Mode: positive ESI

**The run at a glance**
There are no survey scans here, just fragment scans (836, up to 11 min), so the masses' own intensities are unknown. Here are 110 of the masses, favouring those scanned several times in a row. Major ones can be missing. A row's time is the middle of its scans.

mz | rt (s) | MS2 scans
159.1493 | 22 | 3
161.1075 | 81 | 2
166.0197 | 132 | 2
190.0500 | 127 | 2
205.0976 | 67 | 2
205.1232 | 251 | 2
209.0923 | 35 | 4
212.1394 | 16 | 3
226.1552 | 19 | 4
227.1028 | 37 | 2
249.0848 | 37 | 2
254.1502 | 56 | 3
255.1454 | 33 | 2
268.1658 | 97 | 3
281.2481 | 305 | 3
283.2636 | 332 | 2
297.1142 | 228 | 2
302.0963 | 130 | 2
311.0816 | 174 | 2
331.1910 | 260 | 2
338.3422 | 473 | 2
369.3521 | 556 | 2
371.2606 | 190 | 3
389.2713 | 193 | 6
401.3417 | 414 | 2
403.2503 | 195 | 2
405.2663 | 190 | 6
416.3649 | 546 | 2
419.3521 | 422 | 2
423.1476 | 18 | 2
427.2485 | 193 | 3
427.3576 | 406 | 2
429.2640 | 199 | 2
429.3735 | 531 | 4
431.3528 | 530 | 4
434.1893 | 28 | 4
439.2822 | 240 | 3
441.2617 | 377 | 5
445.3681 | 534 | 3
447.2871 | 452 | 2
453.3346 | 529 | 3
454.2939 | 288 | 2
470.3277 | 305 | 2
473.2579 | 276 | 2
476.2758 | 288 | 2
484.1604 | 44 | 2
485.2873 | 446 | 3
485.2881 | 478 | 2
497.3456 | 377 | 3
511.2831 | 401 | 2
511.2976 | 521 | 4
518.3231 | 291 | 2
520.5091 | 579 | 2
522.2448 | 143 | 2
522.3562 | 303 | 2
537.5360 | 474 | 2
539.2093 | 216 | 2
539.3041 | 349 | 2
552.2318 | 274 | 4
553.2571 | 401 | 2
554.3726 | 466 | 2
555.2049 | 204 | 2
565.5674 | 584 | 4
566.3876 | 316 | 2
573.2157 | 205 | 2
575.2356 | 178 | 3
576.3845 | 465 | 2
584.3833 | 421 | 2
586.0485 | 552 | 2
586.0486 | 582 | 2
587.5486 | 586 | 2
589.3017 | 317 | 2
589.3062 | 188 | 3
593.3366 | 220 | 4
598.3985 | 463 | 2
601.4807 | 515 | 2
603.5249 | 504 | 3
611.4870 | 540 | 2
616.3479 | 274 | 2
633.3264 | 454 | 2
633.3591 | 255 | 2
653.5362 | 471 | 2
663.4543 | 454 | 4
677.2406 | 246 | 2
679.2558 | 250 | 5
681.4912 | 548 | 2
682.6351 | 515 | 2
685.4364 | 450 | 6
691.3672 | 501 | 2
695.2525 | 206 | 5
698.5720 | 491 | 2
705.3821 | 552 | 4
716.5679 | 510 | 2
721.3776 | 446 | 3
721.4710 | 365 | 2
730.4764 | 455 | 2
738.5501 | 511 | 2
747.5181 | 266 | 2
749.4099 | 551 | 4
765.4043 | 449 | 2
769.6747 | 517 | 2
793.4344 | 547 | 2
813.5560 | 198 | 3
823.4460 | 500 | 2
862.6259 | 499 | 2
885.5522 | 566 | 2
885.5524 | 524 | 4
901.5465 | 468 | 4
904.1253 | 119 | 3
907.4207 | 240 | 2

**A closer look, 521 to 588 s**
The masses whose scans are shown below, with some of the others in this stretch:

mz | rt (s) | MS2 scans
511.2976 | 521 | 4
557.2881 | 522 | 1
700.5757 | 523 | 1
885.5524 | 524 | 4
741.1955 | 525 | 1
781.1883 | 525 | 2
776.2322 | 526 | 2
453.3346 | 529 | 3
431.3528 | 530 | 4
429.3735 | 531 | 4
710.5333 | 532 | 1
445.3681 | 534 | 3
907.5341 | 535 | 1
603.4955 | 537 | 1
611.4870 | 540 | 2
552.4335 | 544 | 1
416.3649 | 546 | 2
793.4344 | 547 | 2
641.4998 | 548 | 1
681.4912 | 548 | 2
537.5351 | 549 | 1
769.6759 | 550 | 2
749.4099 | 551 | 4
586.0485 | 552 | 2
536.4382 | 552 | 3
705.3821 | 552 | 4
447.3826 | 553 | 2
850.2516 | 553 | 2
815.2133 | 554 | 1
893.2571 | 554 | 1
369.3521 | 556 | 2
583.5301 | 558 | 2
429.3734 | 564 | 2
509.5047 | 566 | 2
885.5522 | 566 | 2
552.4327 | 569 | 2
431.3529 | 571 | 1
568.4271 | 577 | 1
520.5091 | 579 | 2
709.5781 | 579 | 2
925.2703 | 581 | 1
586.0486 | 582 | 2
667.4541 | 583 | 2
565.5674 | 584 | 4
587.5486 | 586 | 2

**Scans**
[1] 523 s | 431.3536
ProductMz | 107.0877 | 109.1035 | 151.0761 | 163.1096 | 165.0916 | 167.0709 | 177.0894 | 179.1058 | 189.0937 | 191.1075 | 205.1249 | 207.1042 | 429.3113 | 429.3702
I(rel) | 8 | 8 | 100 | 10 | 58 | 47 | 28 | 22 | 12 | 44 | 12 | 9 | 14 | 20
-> Tentative composition C28H47O3+. A better scan would help confirm this.
Annotated peaks: 191.1075 C12H15O2+ | 167.0709 C9H11O3+ | 165.0916 C10H13O2+ | 151.0761 C9H11O2+
Candidates for C28H46O3 [M+H]+, with the chance of each: CC1=C(C)C2=C(CCC(C)(CCCC(C)CCCC(C)CCCC(C)C)O2)C(=O)C1=O, p=0.07 | CC(=CCC1=C(O)C(C)=C(C)C(=O)C1=O)CCCC(C)CCCC(C)CCCC(C)C, p=0.04 | Cc1c(O)cc2c(c1C)OC(C)(CCCC(C)CCCC(C)CCCC(C)C)CC2=O, p=0.03 | something else, p=0.86

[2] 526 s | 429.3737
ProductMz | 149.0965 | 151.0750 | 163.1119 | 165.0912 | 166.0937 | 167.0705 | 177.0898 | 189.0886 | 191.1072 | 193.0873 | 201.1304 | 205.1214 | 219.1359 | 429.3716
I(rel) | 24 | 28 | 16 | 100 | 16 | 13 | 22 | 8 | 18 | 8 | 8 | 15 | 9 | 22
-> Tentative composition C29H49O2+.
Annotated peaks: 429.3716 C29H49O2+ (precursor) | 205.1214 C13H17O2+ | 191.1072 C12H15O2+ | 165.0912 C10H13O2+ | 163.1119 C11H15O+ | 151.0750 C9H11O2+ | 149.0965 C10H13O+

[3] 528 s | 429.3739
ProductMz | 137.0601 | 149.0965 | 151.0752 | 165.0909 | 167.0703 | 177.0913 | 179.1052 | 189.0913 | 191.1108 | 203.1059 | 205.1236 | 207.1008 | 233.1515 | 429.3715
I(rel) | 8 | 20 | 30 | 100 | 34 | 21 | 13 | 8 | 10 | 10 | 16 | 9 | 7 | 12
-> Tentative composition C29H49O2+.
Annotated peaks: 429.3715 C29H49O2+ (precursor) | 205.1236 C13H17O2+ | 203.1059 C13H15O2+ | 189.0913 C12H13O2+ | 177.0913 C11H13O2+ | 165.0909 C10H13O2+ | 151.0752 C9H11O2+ | 149.0965 C10H13O+ | 137.0601 C8H9O2+

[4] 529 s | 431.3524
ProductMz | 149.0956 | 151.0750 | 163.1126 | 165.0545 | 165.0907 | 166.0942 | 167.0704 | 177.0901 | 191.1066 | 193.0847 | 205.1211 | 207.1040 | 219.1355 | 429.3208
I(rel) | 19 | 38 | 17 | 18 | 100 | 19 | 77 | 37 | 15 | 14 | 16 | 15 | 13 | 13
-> Tentative composition C28H47O3+. A better scan would help confirm this.
Annotated peaks: 191.1066 C12H15O2+ | 167.0704 C9H11O3+ | 165.0907 C10H13O2+ | 165.0545 C9H9O3+ | 163.1126 C11H15O+ | 151.0750 C9H11O2+ | 149.0956 C10H13O+
Candidates for C28H46O3 [M+H]+, with the chance of each: CC1=C(C)C2=C(CCC(C)(CCCC(C)CCCC(C)CCCC(C)C)O2)C(=O)C1=O, p=0.07 | CC(=CCC1=C(O)C(C)=C(C)C(=O)C1=O)CCCC(C)CCCC(C)CCCC(C)C, p=0.04 | Cc1c(O)cc2c(c1C)OC(C)(CCCC(C)CCCC(C)CCCC(C)C)CC2=O, p=0.03 | something else, p=0.86

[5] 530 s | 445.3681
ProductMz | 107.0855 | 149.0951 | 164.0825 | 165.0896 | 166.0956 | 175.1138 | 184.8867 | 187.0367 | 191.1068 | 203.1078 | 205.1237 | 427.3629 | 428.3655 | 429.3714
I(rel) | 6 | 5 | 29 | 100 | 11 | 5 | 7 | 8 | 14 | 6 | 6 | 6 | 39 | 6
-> Ion formula C29H49O3+; adduct and structure open. A better scan would help confirm this.

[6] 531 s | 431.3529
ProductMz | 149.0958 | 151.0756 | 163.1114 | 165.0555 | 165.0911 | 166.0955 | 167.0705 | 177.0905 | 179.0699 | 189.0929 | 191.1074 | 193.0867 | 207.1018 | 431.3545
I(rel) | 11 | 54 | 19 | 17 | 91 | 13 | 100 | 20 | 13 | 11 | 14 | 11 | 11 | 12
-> Tentative composition C28H47O3+. A better scan would help confirm this.
Annotated peaks: 431.3545 C28H47O3+ (precursor) | 207.1018 C12H15O3+ | 193.0867 C11H13O3+ | 191.1074 C12H15O2+ | 179.0699 C10H11O3+ | 177.0905 C11H13O2+ | 167.0705 C9H11O3+ | 165.0911 C10H13O2+ | 165.0555 C9H9O3+ | 163.1114 C11H15O+ | 151.0756 C9H11O2+ | 149.0958 C10H13O+
Candidates for C28H46O3 [M+H]+, with the chance of each: CC1=C(C)C2=C(CCC(C)(CCCC(C)CCCC(C)CCCC(C)C)O2)C(=O)C1=O, p=0.07 | CC(=CCC1=C(O)C(C)=C(C)C(=O)C1=O)CCCC(C)CCCC(C)CCCC(C)C, p=0.04 | Cc1c(O)cc2c(c1C)OC(C)(CCCC(C)CCCC(C)CCCC(C)C)CC2=O, p=0.03 | something else, p=0.86

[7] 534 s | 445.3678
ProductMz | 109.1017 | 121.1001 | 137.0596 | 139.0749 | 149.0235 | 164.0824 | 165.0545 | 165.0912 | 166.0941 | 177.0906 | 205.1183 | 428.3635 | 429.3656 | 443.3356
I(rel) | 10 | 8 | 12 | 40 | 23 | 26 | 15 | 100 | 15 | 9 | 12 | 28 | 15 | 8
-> Likely formula C29H48O3 ([M+H]+, ion C29H49O3+). Likely class: Prenol lipids.
Annotated peaks: 428.3635 C29H48O2+• | 177.0906 C11H13O2+ | 165.0912 C10H13O2+ | 165.0545 C9H9O3+ | 149.0235 C8H5O3+ | 139.0749 C8H11O2+ | 137.0596 C8H9O2+ | 109.1017 C8H13+

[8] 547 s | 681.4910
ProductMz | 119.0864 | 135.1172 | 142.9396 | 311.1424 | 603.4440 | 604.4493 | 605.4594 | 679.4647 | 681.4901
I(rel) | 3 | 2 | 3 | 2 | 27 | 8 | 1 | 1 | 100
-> Neutral losses: C6H6 to 603.4440. Small ions: 135.1172 C10H15+, 119.0864 C9H11+. Formula candidates: C46H65O4+, score 0.10. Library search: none.

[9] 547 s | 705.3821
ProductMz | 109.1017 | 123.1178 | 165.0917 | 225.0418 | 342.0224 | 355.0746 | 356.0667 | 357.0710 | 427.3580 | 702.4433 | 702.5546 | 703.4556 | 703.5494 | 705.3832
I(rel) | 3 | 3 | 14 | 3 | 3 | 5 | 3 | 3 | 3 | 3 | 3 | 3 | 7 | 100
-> Small ions: 123.1178 C9H15+, 109.1017 C8H13+. No formula scored well. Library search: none.

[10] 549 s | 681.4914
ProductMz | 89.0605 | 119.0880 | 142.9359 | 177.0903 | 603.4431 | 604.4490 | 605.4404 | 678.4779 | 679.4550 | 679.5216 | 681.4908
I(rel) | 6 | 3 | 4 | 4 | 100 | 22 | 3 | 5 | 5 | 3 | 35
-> Neutral losses: C6H6 to 603.4431. Small ions: 89.0605 C4H9O2+. Formula candidates: C46H65O4+, score 0.10. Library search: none.

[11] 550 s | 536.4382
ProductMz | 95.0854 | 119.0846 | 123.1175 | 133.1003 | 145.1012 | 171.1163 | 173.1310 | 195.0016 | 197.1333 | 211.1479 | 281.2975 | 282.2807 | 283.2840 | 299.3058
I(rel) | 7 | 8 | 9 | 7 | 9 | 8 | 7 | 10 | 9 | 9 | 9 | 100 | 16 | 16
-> Small ions: 145.1012 C11H13+, 123.1175 C9H15+, 95.0854 C7H11+. No formula scored well. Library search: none.

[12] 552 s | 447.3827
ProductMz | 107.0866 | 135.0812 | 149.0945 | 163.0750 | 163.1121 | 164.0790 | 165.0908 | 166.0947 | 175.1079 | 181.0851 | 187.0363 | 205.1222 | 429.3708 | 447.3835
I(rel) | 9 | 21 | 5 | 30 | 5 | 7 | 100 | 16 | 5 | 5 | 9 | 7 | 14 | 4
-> Likely formula C29H50O3 ([M+H]+, ion C29H51O3+). Likely class: Prenol lipids.
Annotated peaks: 447.3835 C29H51O3+ (precursor) | 429.3708 C29H49O2+ (H2O lost) | 205.1222 C13H17O2+ | 181.0851 C10H13O3+ | 165.0908 C10H13O2+ | 163.1121 C11H15O+ | 163.0750 C10H11O2+ | 135.0812 C9H11O+ | 107.0866 C8H11+
Candidates for C29H50O3 [M+H]+, with the chance of each: Tocopherylquinone, CC1=C(C)C(=O)C(CCC(C)(O)CCCC(C)CCCC(C)CCCC(C)C)=C(C)C1=O, p=0.50 | CC1=C(C)C(=O)C2(CCC(C)CCCC(C)CCCC(C)CCCC(C)C)OC2(C)C1=O, p=0.06 | CC1=C(C)C2=C(CCC(C)(CCCC(C)CCCC(C)CCCC(C)C)O2)C(C)(O)C1=O, p=0.06 | Cc1c(O)c(C)c2c(c1CO)OC(C)(CCCC(C)CCCC(C)CCCC(C)C)CC2, p=0.05 | CC1=C(C)C(C)(O)C(=O)C2=C1OC(C)(CCCC(C)CCCC(C)CCCC(C)C)CC2, p=0.04 | something else, p=0.29

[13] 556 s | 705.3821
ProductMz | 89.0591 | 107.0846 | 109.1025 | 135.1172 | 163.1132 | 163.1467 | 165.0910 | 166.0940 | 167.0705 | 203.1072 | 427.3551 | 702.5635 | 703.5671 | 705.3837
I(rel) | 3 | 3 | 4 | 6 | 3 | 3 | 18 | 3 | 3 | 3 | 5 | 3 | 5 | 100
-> Level 4: C43H49FN4O4 | [M+H]+.
Annotated peaks: 705.3837 C43H50FN4O4+ (precursor) | 167.0705 C9H11O3+ | 165.0910 C10H13O2+ | 163.1132 C8H16FO2+

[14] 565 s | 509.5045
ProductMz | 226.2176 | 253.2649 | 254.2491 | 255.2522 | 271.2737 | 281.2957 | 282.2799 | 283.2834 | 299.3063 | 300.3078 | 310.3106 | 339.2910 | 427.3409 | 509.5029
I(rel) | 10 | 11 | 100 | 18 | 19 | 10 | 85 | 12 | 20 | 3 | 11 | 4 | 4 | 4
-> Tentatively N-[2-(tetradecanoylamino)ethyl]hexadecanamide, CCCCCCCCCCCCCCCC(=O)NCCNC(=O)CCCCCCCCCCCCC or a related isomer (C32H64N2O2, [M+H]+). Likely class: Fatty Acyls.
Annotated peaks: 509.5029 C32H65N2O2+ (precursor) | 310.3106 C20H40NO+ | 299.3063 C18H39N2O+ | 282.2799 C18H36NO+ | 281.2957 C18H37N2+ | 271.2737 C16H35N2O+ | 254.2491 C16H32NO+ | 253.2649 C16H33N2+ | 226.2176 C14H28NO+

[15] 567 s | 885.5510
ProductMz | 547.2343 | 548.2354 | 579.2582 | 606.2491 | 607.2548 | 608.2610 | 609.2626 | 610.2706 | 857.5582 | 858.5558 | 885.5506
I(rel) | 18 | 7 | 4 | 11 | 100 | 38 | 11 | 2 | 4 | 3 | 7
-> Likely formula C55H72N4O6 ([M+H]+, ion C55H73N4O6+). Likely class: Tetrapyrroles and derivatives.
Annotated peaks: 885.5506 C55H73N4O6+ (precursor) | 857.5582 C54H73N4O5+ (CO lost) | 607.2548 C35H35N4O6+ | 606.2491 C35H34N4O6+• | 547.2343 C33H31N4O4+

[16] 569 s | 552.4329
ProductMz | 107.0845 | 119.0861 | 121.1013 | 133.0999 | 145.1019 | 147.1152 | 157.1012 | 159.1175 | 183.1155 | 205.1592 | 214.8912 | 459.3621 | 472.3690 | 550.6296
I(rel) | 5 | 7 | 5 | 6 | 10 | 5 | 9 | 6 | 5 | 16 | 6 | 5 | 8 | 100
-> Small ions: 159.1175 C12H15+, 157.1012 C12H13+, 145.1019 C11H13+, 119.0861 C9H11+. No formula scored well. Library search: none.

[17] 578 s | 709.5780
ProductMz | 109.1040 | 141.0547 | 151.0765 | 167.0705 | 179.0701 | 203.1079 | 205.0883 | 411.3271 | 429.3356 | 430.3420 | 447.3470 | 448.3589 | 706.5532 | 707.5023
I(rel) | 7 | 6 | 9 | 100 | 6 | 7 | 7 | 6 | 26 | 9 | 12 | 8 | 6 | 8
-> Tentative composition C46H77O5+.
Annotated peaks: 447.3470 C28H47O4+ | 429.3356 C28H45O3+ | 411.3271 C28H43O2+ | 203.1079 C13H15O2+ | 179.0701 C10H11O3+ | 167.0705 C9H11O3+ | 151.0765 C9H11O2+ | 141.0547 C7H9O3+

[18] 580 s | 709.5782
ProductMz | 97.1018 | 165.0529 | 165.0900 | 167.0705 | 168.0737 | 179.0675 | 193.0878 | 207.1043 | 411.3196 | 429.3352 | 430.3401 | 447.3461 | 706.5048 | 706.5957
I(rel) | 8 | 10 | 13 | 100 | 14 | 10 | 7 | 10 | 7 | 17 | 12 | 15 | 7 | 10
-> Tentative composition C46H77O5+.
Annotated peaks: 447.3461 C28H47O4+ | 429.3352 C28H45O3+ | 167.0705 C9H11O3+ | 97.1018 C7H13+

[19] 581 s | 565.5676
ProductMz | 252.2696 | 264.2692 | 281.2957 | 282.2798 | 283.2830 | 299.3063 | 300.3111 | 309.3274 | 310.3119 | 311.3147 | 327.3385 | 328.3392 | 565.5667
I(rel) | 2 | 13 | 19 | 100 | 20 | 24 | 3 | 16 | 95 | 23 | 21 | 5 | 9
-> Likely N-[2-(hexadecanoylamino)ethyl]octadecanamide, CCCCCCCCCCCCCCCCCC(=O)NCCNC(=O)CCCCCCCCCCCCCCC or a close isomer (C36H72N2O2, [M+H]+). Likely class: Fatty Acyls.
Annotated peaks: 565.5667 C36H73N2O2+ (precursor) | 327.3385 C20H43N2O+ | 310.3119 C20H40NO+ | 309.3274 C20H41N2+ | 299.3063 C18H39N2O+ | 282.2798 C18H36NO+ | 281.2957 C18H37N2+ | 264.2692 C18H34N+

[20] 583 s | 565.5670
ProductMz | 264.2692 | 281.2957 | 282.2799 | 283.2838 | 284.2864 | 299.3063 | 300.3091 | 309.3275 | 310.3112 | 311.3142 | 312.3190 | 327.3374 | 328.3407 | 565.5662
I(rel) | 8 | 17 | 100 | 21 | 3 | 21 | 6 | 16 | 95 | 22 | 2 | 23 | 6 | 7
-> Likely N-[2-(hexadecanoylamino)ethyl]octadecanamide, CCCCCCCCCCCCCCCCCC(=O)NCCNC(=O)CCCCCCCCCCCCCCC or a close isomer (C36H72N2O2, [M+H]+). Likely class: Fatty Acyls.
Annotated peaks: 565.5662 C36H73N2O2+ (precursor) | 327.3374 C20H43N2O+ | 310.3112 C20H40NO+ | 309.3275 C20H41N2+ | 299.3063 C18H39N2O+ | 282.2799 C18H36NO+ | 281.2957 C18H37N2+ | 264.2692 C18H34N+

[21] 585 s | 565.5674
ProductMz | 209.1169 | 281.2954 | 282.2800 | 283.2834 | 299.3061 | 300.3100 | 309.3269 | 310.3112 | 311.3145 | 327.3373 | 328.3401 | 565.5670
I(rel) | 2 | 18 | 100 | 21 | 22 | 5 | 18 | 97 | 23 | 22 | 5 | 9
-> Likely N-[2-(hexadecanoylamino)ethyl]octadecanamide, CCCCCCCCCCCCCCCCCC(=O)NCCNC(=O)CCCCCCCCCCCCCCC or a close isomer (C36H72N2O2, [M+H]+). Likely class: Fatty Acyls.
Annotated peaks: 565.5670 C36H73N2O2+ (precursor) | 327.3373 C20H43N2O+ | 310.3112 C20H40NO+ | 309.3269 C20H41N2+ | 299.3061 C18H39N2O+ | 282.2800 C18H36NO+ | 281.2954 C18H37N2+

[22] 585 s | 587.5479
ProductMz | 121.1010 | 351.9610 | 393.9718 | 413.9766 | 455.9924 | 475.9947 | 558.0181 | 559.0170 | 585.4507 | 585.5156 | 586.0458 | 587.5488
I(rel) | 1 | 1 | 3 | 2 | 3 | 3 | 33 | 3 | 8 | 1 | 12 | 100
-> Comes out with scan 19, and together they fit one molecule, C36H72N2O2, as [M+H]+ there and [M+Na]+ here. The ion is then C36H72N2NaO2+.

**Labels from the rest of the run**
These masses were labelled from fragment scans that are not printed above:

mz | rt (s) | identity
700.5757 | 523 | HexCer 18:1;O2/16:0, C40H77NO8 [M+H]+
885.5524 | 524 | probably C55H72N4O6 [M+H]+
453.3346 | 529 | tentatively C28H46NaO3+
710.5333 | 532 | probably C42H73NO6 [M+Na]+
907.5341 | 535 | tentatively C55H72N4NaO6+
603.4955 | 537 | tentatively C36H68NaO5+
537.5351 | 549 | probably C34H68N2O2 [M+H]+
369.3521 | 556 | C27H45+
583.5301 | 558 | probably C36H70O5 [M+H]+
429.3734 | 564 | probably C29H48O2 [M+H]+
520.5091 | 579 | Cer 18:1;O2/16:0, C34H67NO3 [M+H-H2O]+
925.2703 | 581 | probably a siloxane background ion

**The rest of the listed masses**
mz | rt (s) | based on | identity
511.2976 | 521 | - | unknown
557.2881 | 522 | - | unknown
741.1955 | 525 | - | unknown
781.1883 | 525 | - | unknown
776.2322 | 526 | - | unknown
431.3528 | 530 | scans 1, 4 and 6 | tentatively C28H47O3+
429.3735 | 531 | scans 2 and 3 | tentatively C29H49O2+
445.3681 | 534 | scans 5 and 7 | probably C29H48O3 [M+H]+
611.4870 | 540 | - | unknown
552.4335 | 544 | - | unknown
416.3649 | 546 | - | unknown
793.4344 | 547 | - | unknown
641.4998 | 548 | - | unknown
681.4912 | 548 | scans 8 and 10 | unknown
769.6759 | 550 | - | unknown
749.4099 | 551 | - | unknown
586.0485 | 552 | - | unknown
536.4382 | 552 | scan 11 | unknown
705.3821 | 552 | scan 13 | probably C43H49FN4O4 [M+H]+
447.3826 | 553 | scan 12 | probably C29H50O3 [M+H]+
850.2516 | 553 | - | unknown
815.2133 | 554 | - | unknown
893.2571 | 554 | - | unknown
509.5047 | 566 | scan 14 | tentatively N-[2-(tetradecanoylamino)ethyl]hexadecanamide or an isomer, C32H64N2O2 [M+H]+, usually a lab contaminant
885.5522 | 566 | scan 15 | probably C55H72N4O6 [M+H]+
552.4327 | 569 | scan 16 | unknown
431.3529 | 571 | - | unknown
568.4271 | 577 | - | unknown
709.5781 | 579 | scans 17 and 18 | tentatively C46H77O5+
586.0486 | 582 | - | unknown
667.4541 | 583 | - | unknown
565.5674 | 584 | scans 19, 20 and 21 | likely N-[2-(hexadecanoylamino)ethyl]octadecanamide or an isomer, C36H72N2O2 [M+H]+, usually a lab contaminant
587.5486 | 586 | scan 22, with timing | probably [M+Na]+ of the molecule that gives 565.5674 (likely N-[2-(hexadecanoylamino)ethyl]octadecanamide or an isomer), usually a lab contaminant

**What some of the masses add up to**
- At 584 s, 2 masses probably come from one molecule, likely N-[2-(hexadecanoylamino)ethyl]octadecanamide or an isomer (C36H72N2O2), usually a lab contaminant: 565.5674 [M+H]+ and 587.5486 [M+Na]+.